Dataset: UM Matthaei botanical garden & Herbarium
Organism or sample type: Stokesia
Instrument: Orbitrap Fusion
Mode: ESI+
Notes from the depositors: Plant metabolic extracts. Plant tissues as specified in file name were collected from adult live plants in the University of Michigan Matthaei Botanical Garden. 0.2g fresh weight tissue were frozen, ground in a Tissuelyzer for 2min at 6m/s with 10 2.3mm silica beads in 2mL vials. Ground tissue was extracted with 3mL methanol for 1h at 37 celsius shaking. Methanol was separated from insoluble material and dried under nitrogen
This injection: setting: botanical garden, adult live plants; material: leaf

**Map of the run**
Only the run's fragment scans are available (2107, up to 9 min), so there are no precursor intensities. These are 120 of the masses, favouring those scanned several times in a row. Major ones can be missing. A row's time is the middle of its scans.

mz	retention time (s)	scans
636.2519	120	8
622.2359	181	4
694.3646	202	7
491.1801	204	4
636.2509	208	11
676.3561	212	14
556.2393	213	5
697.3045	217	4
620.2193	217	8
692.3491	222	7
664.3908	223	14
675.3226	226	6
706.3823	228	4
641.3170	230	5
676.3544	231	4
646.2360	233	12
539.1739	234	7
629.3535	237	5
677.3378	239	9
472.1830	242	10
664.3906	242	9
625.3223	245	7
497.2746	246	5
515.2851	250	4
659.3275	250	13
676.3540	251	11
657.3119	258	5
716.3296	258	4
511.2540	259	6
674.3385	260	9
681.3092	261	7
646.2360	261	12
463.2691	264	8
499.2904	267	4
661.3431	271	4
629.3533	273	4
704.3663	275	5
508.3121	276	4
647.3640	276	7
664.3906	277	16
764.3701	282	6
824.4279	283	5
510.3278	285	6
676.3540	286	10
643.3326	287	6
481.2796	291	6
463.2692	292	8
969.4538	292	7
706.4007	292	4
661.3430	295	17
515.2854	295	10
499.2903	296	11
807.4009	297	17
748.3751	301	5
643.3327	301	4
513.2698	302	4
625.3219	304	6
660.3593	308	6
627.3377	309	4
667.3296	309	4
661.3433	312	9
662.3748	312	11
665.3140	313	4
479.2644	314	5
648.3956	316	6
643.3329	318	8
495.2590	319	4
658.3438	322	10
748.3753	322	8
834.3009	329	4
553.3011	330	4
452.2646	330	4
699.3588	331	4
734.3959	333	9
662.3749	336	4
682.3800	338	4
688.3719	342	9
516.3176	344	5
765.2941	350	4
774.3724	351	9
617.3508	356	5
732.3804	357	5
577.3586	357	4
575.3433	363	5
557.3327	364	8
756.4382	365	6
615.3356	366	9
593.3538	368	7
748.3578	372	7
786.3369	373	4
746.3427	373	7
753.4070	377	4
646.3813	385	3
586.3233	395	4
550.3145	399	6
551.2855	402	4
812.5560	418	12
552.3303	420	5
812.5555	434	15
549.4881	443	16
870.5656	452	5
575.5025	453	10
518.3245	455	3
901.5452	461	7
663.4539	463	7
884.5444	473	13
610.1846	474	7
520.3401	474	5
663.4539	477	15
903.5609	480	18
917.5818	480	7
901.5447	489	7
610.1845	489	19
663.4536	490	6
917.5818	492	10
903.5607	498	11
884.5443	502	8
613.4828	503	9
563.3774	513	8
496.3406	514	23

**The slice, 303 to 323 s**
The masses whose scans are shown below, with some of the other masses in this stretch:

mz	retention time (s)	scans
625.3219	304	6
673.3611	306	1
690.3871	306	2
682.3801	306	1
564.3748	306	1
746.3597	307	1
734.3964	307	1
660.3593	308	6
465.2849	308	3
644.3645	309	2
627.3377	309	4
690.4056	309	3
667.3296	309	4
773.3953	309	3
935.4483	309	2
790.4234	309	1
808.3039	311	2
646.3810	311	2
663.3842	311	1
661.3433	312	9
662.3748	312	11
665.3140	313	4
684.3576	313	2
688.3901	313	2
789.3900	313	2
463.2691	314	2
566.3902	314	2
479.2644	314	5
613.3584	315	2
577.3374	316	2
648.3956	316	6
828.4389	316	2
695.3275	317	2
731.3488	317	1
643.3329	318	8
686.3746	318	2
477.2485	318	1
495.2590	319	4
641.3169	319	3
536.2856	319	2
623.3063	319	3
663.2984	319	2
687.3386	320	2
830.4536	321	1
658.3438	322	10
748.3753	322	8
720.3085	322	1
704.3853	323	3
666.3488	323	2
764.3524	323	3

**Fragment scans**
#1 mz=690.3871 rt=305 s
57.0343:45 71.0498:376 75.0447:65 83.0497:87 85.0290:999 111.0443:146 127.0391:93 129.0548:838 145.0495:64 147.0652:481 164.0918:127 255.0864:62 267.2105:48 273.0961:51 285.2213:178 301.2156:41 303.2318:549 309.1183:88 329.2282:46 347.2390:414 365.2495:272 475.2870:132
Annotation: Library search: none. No confident formula. Low-mass fragments fit 129.0548 C6H9O3+, 127.0391 C6H7O3+, 111.0443 C6H7O2+, 85.0290 C4H5O2+, 83.0497 C5H7O+, 75.0447 C3H7O2+, 71.0498 C4H7O+.

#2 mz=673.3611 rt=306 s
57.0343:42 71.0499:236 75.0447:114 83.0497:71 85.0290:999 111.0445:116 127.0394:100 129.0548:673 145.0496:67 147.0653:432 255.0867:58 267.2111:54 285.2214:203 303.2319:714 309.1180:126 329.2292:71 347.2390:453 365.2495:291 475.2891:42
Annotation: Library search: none. Tentative formulas, best first: C34H57O11S+, score 0.52; C30H57O16+, score 0.12. The first would be C34H56O11S as [M+H]+. Under C34H57O11S+: peaks explained: 329.2292 C22H33S+, 309.1180 C12H21O9+, 303.2319 C20H31O2+, 285.2214 C20H29O+, 267.2111 C20H27+, 255.0867 C12H15O6+, 147.0653 C6H11O4+, 145.0496 C6H9O4+, 129.0548 C6H9O3+, 127.0394 C6H7O3+, 111.0445 C6H7O2+, 85.0290 C4H5O2+, 83.0497 C5H7O+, 75.0447 C3H7O2+, 71.0499 C4H7O+, 57.0343 C3H5O+.

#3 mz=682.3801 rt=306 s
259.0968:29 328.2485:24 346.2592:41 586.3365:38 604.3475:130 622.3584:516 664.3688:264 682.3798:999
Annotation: Ion formula probably C35H56NO12+.
Assigned peaks:
  259.0968: C15H15O4+
  328.2485: C18H34NO4+
  346.2592: C18H36NO5+
  586.3365: C33H48NO8+
  604.3475: C33H50NO9+ (loss of C2H6O3)
  622.3584: C33H52NO10+ (loss of C2H4O2)
  664.3688: C35H54NO11+ (loss of H2O)
  682.3798: C35H56NO12+ (precursor)

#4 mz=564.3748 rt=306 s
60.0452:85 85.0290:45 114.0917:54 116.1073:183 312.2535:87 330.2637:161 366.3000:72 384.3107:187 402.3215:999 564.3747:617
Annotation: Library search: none. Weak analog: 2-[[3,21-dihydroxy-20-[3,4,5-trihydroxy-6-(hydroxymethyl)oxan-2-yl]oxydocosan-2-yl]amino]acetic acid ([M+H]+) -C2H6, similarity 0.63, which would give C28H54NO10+. Tentative formulas, best first: C28H54NO10+, score 0.80. The first would be C28H53NO10 as [M+H]+. Under C28H54NO10+: peaks explained: 402.3215 C22H44NO5+, 384.3107 C22H42NO4+, 366.3000 C22H40NO3+, 330.2637 C18H36NO4+, 312.2535 C18H34NO3+, 116.1073 C6H14NO+, 114.0917 C6H12NO+, 85.0290 C4H5O2+, 60.0452 C2H6NO+. Neutral losses: C6H10O5 to 402.3215, C6H12O6 to 384.3107.

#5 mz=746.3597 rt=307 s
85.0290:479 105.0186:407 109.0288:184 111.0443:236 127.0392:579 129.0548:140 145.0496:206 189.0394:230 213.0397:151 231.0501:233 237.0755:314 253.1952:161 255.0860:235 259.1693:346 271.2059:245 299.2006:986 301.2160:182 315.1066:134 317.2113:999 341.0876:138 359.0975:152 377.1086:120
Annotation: Ion formula probably C35H56NO16+.
Assigned peaks:
  85.0290: C4H5O2+
  105.0186: C3H5O4+
  109.0288: C6H5O2+
  111.0443: C6H7O2+
  127.0392: C6H7O3+
  129.0548: C6H9O3+
  145.0496: C6H9O4+
  189.0394: C7H9O6+
  213.0397: C9H9O6+
  231.0501: C9H11O7+
  237.0755: C12H13O5+
  253.1952: C19H25+
  255.0860: C12H15O6+
  259.1693: C17H23O2+
  271.2059: C19H27O+
  299.2006: C20H27O2+
  301.2160: C20H29O2+
  315.1066: C14H19O8+
  317.2113: C20H29O3+
  341.0876: C15H17O9+
  359.0975: C15H19O10+
  377.1086: C15H21O11+
Possible structures for C35H52O16 [M+NH4]+ (probability):
  C=C1CC23CCC4C(C)(C(=O)OC5OC(COC(=O)CC(=O)O)C(O)C(O)C5O)CCCC4(C)C2CCC1(OC1OC(CO)C(O)C(O)C1O)C3, p=7%
  Elaeodendroside w, CC1OC(OC2CCC3(C=O)C4C(O)CC5(C)C(C6=CC(=O)OC6)CCC5(O)C4CCC3(O)C2)C(O)C(O)C1OC1OC(CO)C(O)C(O)C1O, p=5%
  something else, p=88%

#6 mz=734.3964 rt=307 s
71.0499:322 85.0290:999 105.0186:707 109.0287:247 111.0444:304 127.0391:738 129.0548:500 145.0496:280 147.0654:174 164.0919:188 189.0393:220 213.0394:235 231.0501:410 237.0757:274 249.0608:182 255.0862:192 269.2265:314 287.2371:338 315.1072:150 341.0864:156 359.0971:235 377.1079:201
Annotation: Ion C35H60NO15+, likely [M+NH4]+ of C35H56O15; structure open. Class: Prenol lipids.
Assigned peaks:
  71.0499: C4H7O+
  85.0290: C4H5O2+
  105.0186: C3H5O4+
  109.0287: C6H5O2+
  111.0444: C6H7O2+
  127.0391: C6H7O3+
  129.0548: C6H9O3+
  145.0496: C6H9O4+
  147.0654: C6H11O4+
  164.0919: C6H14NO4+
  189.0393: C7H9O6+
  213.0394: C9H9O6+
  231.0501: C9H11O7+
  237.0757: C12H13O5+
  249.0608: C9H13O8+
  255.0862: C12H15O6+
  269.2265: C20H29+
  287.2371: C20H31O+
  315.1072: C14H19O8+
  341.0864: C15H17O9+
  359.0971: C15H19O10+
  377.1079: C15H21O11+

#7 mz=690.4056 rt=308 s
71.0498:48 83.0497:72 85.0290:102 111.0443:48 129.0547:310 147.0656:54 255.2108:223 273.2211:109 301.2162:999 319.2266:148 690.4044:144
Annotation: Ion C34H60NO13+, likely [M+NH4]+ of C34H56O13; structure open.
Assigned peaks:
  71.0498: C4H7O+
  83.0497: C5H7O+
  85.0290: C4H5O2+
  111.0443: C6H7O2+
  129.0547: C6H9O3+
  147.0656: C6H11O4+
  255.2108: C19H27+
  273.2211: C19H29O+
  301.2162: C20H29O2+
  319.2266: C20H31O3+
  690.4044: C34H60NO13+ (precursor)

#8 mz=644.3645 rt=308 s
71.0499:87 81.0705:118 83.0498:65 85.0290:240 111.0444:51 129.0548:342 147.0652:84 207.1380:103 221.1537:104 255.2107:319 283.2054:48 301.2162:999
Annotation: Ion C32H54NO12+, likely [M+NH4]+ of C32H50O12; structure open. Class: Prenol lipids.
Assigned peaks:
  71.0499: C4H7O+
  81.0705: C6H9+
  83.0498: C5H7O+
  85.0290: C4H5O2+
  111.0444: C6H7O2+
  129.0548: C6H9O3+
  147.0652: C6H11O4+
  207.1380: C13H19O2+
  221.1537: C14H21O2+
  255.2107: C19H27+
  283.2054: C20H27O+
  301.2162: C20H29O2+

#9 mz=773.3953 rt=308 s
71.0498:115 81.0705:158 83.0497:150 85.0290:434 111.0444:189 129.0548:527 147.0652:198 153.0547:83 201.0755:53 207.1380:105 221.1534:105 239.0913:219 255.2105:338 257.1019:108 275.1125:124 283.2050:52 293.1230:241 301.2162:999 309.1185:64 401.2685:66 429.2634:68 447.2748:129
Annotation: Ion C38H61O16+, likely [M+H]+ of C38H60O16; structure open. Class: Prenol lipids.
Assigned peaks:
  71.0498: C4H7O+
  81.0705: C6H9+
  83.0497: C5H7O+
  85.0290: C4H5O2+
  111.0444: C6H7O2+
  129.0548: C6H9O3+
  147.0652: C6H11O4+
  153.0547: C8H9O3+
  201.0755: C9H13O5+
  207.1380: C13H19O2+
  221.1534: C14H21O2+
  239.0913: C12H15O5+
  255.2105: C19H27+
  257.1019: C12H17O6+
  275.1125: C12H19O7+
  283.2050: C20H27O+
  293.1230: C12H21O8+
  301.2162: C20H29O2+
  309.1185: C12H21O9+
  401.2685: C25H37O4+
  429.2634: C26H37O5+
  447.2748: C26H39O6+

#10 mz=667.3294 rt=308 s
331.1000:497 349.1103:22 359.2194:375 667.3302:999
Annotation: Ion C32H52NaO13+, likely [M+Na]+ of C32H52O13; structure open.
Assigned peaks:
  331.1000: C12H20NaO9+
  349.1103: C12H22NaO10+
  359.2194: C20H32NaO4+
  667.3302: C32H52NaO13+ (precursor)

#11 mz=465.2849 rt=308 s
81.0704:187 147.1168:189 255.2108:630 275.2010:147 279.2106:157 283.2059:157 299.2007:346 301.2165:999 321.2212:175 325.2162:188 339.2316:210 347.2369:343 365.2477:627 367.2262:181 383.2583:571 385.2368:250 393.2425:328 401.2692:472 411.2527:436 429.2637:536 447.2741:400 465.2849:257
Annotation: The ion is C26H41O7+.
Assigned peaks:
  81.0704: C6H9+
  147.1168: C11H15+
  255.2108: C19H27+
  275.2010: C18H27O2+
  283.2059: C20H27O+
  299.2007: C20H27O2+
  301.2165: C20H29O2+
  321.2212: C23H29O+
  339.2316: C23H31O2+
  347.2369: C25H31O+
  365.2477: C25H33O2+
  367.2262: C24H31O3+
  383.2583: C25H35O3+
  385.2368: C24H33O4+
  393.2425: C26H33O3+
  401.2692: C25H37O4+ (loss of CH2O2 + H2O)
  411.2527: C26H35O4+ (loss of 3 H2O)
  429.2637: C26H37O5+ (loss of 2 H2O)
  447.2741: C26H39O6+ (loss of H2O)
  465.2849: C26H41O7+ (precursor)

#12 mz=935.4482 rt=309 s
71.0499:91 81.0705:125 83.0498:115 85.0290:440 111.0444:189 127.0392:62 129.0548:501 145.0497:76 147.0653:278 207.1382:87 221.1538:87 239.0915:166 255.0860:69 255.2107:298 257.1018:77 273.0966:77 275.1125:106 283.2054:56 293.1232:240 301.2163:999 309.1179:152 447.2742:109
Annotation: The ion is C44H71O21+. Class: Prenol lipids.
Assigned peaks:
  71.0499: C4H7O+
  81.0705: C6H9+
  83.0498: C5H7O+
  85.0290: C4H5O2+
  111.0444: C6H7O2+
  127.0392: C6H7O3+
  129.0548: C6H9O3+
  145.0497: C6H9O4+
  147.0653: C6H11O4+
  207.1382: C13H19O2+
  221.1538: C14H21O2+
  239.0915: C12H15O5+
  255.0860: C12H15O6+
  255.2107: C19H27+
  257.1018: C12H17O6+
  273.0966: C12H17O7+
  275.1125: C12H19O7+
  283.2054: C20H27O+
  293.1232: C12H21O8+
  301.2163: C20H29O2+
  309.1179: C12H21O9+
  447.2742: C26H39O6+

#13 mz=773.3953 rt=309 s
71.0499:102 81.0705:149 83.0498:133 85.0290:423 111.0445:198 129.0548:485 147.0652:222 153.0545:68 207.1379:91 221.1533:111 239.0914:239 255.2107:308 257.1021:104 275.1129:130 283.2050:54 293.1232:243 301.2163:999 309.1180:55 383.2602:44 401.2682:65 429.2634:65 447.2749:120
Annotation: Ion C38H61O16+, likely [M+H]+ of C38H60O16; structure open.
Assigned peaks:
  71.0499: C4H7O+
  81.0705: C6H9+
  83.0498: C5H7O+
  85.0290: C4H5O2+
  111.0445: C6H7O2+
  129.0548: C6H9O3+
  147.0652: C6H11O4+
  153.0545: C8H9O3+
  207.1379: C13H19O2+
  221.1533: C14H21O2+
  239.0914: C12H15O5+
  255.2107: C19H27+
  257.1021: C12H17O6+
  275.1129: C12H19O7+
  283.2050: C20H27O+
  293.1232: C12H21O8+
  301.2163: C20H29O2+
  309.1180: C12H21O9+
  383.2602: C25H35O3+
  401.2682: C25H37O4+
  429.2634: C26H37O5+
  447.2749: C26H39O6+

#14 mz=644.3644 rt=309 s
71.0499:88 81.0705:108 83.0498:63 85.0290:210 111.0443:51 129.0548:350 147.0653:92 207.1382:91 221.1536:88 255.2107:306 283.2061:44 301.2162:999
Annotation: Ion C32H54NO12+, likely [M+NH4]+ of C32H50O12; structure open.
Assigned peaks:
  71.0499: C4H7O+
  81.0705: C6H9+
  83.0498: C5H7O+
  85.0290: C4H5O2+
  111.0443: C6H7O2+
  129.0548: C6H9O3+
  147.0653: C6H11O4+
  207.1382: C13H19O2+
  221.1536: C14H21O2+
  255.2107: C19H27+
  283.2061: C20H27O+
  301.2162: C20H29O2+

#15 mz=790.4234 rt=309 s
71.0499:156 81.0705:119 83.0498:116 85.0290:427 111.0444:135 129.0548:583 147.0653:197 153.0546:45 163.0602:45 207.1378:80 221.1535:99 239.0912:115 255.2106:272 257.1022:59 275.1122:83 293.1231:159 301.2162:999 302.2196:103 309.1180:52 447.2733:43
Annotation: Comes out with scan 9, and together they fit one molecule, C38H60O16, as [M+H]+ there and [M+NH4]+ here. So this ion is probably C38H64NO16+.
Assigned peaks:
  71.0499: C4H7O+
  81.0705: C6H9+
  83.0498: C5H7O+
  85.0290: C4H5O2+
  111.0444: C6H7O2+
  129.0548: C6H9O3+
  147.0653: C6H11O4+
  153.0546: C8H9O3+
  163.0602: C6H11O5+
  207.1378: C13H19O2+
  221.1535: C14H21O2+
  239.0912: C12H15O5+
  255.2106: C19H27+
  257.1022: C12H17O6+
  275.1122: C12H19O7+
  293.1231: C12H21O8+
  301.2162: C20H29O2+
  309.1180: C12H21O9+
  447.2733: C26H39O6+

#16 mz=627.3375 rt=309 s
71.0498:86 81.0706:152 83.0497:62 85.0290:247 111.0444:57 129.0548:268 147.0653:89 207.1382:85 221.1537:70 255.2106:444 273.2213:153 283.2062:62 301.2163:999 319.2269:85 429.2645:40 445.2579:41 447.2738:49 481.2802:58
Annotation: Comes out with scan 8, and the two masses fit one molecule, C32H50O12, as [M+NH4]+ there and [M+H]+ here. So this ion is probably C32H51O12+.
Assigned peaks:
  71.0498: C4H7O+
  81.0706: C6H9+
  83.0497: C5H7O+
  85.0290: C4H5O2+
  111.0444: C6H7O2+
  129.0548: C6H9O3+
  147.0653: C6H11O4+
  207.1382: C13H19O2+
  221.1537: C14H21O2+
  255.2106: C19H27+
  273.2213: C19H29O+
  283.2062: C20H27O+
  301.2163: C20H29O2+
  319.2269: C20H31O3+
  429.2645: C26H37O5+
  445.2579: C26H37O6+
  447.2738: C26H39O6+
  481.2802: C26H41O8+

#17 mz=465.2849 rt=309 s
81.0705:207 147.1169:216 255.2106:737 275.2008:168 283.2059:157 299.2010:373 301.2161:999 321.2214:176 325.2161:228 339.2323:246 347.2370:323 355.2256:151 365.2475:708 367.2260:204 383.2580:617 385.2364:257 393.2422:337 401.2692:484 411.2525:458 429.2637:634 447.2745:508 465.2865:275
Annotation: The ion is C26H41O7+.
Assigned peaks:
  81.0705: C6H9+
  147.1169: C11H15+
  255.2106: C19H27+
  275.2008: C18H27O2+
  283.2059: C20H27O+
  299.2010: C20H27O2+
  301.2161: C20H29O2+
  321.2214: C23H29O+
  339.2323: C23H31O2+
  347.2370: C25H31O+
  355.2256: C23H31O3+
  365.2475: C25H33O2+
  367.2260: C24H31O3+
  383.2580: C25H35O3+
  385.2364: C24H33O4+
  393.2422: C26H33O3+
  401.2692: C25H37O4+ (loss of CH2O2 + H2O)
  411.2525: C26H35O4+ (loss of 3 H2O)
  429.2637: C26H37O5+ (loss of 2 H2O)
  447.2745: C26H39O6+ (loss of H2O)
  465.2865: C26H41O7+ (precursor)

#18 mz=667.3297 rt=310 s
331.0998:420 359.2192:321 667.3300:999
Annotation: Ion C32H52NaO13+, likely [M+Na]+ of C32H52O13; structure open. Class: Prenol lipids.
Assigned peaks:
  331.0998: C12H20NaO9+
  359.2192: C20H32NaO4+
  667.3300: C32H52NaO13+ (precursor)

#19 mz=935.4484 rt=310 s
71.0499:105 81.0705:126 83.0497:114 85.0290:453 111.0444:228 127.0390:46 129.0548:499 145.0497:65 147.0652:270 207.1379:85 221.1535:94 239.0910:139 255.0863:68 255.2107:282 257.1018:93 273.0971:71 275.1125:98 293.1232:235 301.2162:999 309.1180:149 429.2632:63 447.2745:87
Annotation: The ion is C44H71O21+. Class: Prenol lipids.
Assigned peaks:
  71.0499: C4H7O+
  81.0705: C6H9+
  83.0497: C5H7O+
  85.0290: C4H5O2+
  111.0444: C6H7O2+
  127.0390: C6H7O3+
  129.0548: C6H9O3+
  145.0497: C6H9O4+
  147.0652: C6H11O4+
  207.1379: C13H19O2+
  221.1535: C14H21O2+
  239.0910: C12H15O5+
  255.0863: C12H15O6+
  255.2107: C19H27+
  257.1018: C12H17O6+
  273.0971: C12H17O7+
  275.1125: C12H19O7+
  293.1232: C12H21O8+
  301.2162: C20H29O2+
  309.1180: C12H21O9+
  429.2632: C26H37O5+
  447.2745: C26H39O6+

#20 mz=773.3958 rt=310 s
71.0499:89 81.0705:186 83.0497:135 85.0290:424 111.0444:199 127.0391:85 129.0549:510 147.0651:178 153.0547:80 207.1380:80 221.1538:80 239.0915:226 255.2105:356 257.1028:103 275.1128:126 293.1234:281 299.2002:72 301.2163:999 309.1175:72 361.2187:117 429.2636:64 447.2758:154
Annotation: Ion C38H61O16+, likely [M+H]+ of C38H60O16; structure open.
Assigned peaks:
  71.0499: C4H7O+
  81.0705: C6H9+
  83.0497: C5H7O+
  85.0290: C4H5O2+
  111.0444: C6H7O2+
  127.0391: C6H7O3+
  129.0549: C6H9O3+
  147.0651: C6H11O4+
  153.0547: C8H9O3+
  207.1380: C13H19O2+
  221.1538: C14H21O2+
  239.0915: C12H15O5+
  255.2105: C19H27+
  257.1028: C12H17O6+
  275.1128: C12H19O7+
  293.1234: C12H21O8+
  299.2002: C20H27O2+
  301.2163: C20H29O2+
  309.1175: C12H21O9+
  429.2636: C26H37O5+
  447.2758: C26H39O6+

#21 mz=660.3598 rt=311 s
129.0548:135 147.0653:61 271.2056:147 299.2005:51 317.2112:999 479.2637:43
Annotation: Ion C32H54NO13+, likely [M+NH4]+ of C32H50O13; structure open.
Assigned peaks:
  129.0548: C6H9O3+
  147.0653: C6H11O4+
  271.2056: C19H27O+
  299.2005: C20H27O2+
  317.2112: C20H29O3+
  479.2637: C26H39O8+

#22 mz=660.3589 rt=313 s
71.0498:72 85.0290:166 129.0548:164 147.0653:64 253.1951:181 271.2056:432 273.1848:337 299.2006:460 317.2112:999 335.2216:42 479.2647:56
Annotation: Ion C32H54NO13+, likely [M+NH4]+ of C32H50O13; structure open.
Assigned peaks:
  71.0498: C4H7O+
  85.0290: C4H5O2+
  129.0548: C6H9O3+
  147.0653: C6H11O4+
  253.1951: C19H25+
  271.2056: C19H27O+
  273.1848: C18H25O2+
  299.2006: C20H27O2+
  317.2112: C20H29O3+
  335.2216: C20H31O4+
  479.2647: C26H39O8+

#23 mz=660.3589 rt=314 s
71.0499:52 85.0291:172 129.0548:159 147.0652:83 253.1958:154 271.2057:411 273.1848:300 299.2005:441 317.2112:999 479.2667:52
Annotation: Ion C32H54NO13+, likely [M+NH4]+ of C32H50O13; structure open.
Assigned peaks:
  71.0499: C4H7O+
  85.0291: C4H5O2+
  129.0548: C6H9O3+
  147.0652: C6H11O4+
  253.1958: C19H25+
  271.2057: C19H27O+
  273.1848: C18H25O2+
  299.2005: C20H27O2+
  317.2112: C20H29O3+

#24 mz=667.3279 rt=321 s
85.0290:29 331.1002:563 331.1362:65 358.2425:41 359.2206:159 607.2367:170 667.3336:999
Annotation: Ion C32H52NaO13+, likely [M+Na]+ of C32H52O13; structure open. Class: Prenol lipids.
Assigned peaks:
  85.0290: C4H5O2+
  331.1002: C12H20NaO9+
  331.1362: C13H24NaO8+
  667.3336: C32H52NaO13+ (precursor)

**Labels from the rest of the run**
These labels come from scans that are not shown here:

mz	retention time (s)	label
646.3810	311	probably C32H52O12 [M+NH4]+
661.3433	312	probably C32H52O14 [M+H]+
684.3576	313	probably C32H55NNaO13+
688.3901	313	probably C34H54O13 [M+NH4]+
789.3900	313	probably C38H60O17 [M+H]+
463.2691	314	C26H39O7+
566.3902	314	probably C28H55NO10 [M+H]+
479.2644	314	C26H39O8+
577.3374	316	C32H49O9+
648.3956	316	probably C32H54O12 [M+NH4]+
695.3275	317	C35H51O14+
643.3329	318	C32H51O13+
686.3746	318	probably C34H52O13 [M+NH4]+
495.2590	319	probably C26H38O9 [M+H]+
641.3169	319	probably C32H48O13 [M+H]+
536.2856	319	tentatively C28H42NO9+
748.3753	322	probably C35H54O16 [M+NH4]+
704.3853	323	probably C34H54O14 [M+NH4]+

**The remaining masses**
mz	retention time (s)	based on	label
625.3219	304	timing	probably [M+H-H2O]+ of the molecule that gives 660.3593 (C32H50O13)
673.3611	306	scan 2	no label
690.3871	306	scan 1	no label
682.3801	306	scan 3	tentatively C35H56NO12+
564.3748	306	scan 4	no label
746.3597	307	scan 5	tentatively C35H56NO16+
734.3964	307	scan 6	probably C35H56O15 [M+NH4]+
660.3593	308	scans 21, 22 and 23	probably C32H50O13 [M+NH4]+
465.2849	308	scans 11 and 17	C26H41O7+
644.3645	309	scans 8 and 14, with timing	probably [M+NH4]+ of the molecule that gives 627.3377 (C32H50O12)
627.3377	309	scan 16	probably C32H50O12 [M+H]+
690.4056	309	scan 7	probably C34H56O13 [M+NH4]+
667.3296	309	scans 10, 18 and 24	probably C32H52O13 [M+Na]+
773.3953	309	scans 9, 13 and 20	probably C38H60O16 [M+H]+
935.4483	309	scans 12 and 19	C44H71O21+
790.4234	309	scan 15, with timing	probably [M+NH4]+ of the molecule that gives 773.3953 (C38H60O16)
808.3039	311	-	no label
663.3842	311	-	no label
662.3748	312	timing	probably [M+NH4]+ of the molecule that gives 667.3296 (C32H52O13)
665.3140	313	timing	probably [M+Na]+ of the molecule that gives 660.3593 (C32H50O13)
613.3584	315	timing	probably [M+H-H2O]+ of the molecule that gives 648.3956 (C32H54O12)
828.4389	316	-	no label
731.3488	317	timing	probably [M+H]+ of the molecule that gives 748.3753 (C35H54O16)
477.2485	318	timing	probably [M+H-H2O]+ of the molecule that gives 495.2590 (C26H38O9)
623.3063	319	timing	probably [M+H-H2O]+ of the molecule that gives 641.3169 (C32H48O13)
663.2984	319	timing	probably [M+Na]+ of the molecule that gives 641.3169 (C32H48O13)
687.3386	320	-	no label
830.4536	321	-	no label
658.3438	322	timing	probably [M+NH4]+ of the molecule that gives 641.3169 (C32H48O13)
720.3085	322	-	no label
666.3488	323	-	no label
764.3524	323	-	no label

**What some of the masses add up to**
- At 308 s, 3 masses probably come from one molecule, C32H50O13: 660.3593 [M+NH4]+, 665.3140 [M+Na]+ and 625.3219 [M+H-H2O]+.
- At 309 s, 2 masses probably come from one molecule, C32H50O12: 627.3377 [M+H]+ and 644.3645 [M+NH4]+.
- At 309 s, 2 masses probably come from one molecule, C32H52O13: 667.3296 [M+Na]+ and 662.3748 [M+NH4]+.
- At 309 s, 2 masses probably come from one molecule, C38H60O16: 773.3953 [M+H]+ and 790.4234 [M+NH4]+.
- At 316 s, 2 masses probably come from one molecule, C32H54O12: 648.3956 [M+NH4]+ and 613.3584 [M+H-H2O]+.
- At 319 s, 2 masses probably come from one molecule, C26H38O9: 495.2590 [M+H]+ and 477.2485 [M+H-H2O]+.
- At 319 s, 4 masses probably come from one molecule, C32H48O13: 641.3169 [M+H]+, 663.2984 [M+Na]+, 658.3438 [M+NH4]+ and 623.3063 [M+H-H2O]+.
- At 322 s, 2 masses probably come from one molecule, C35H54O16: 748.3753 [M+NH4]+ and 731.3488 [M+H]+.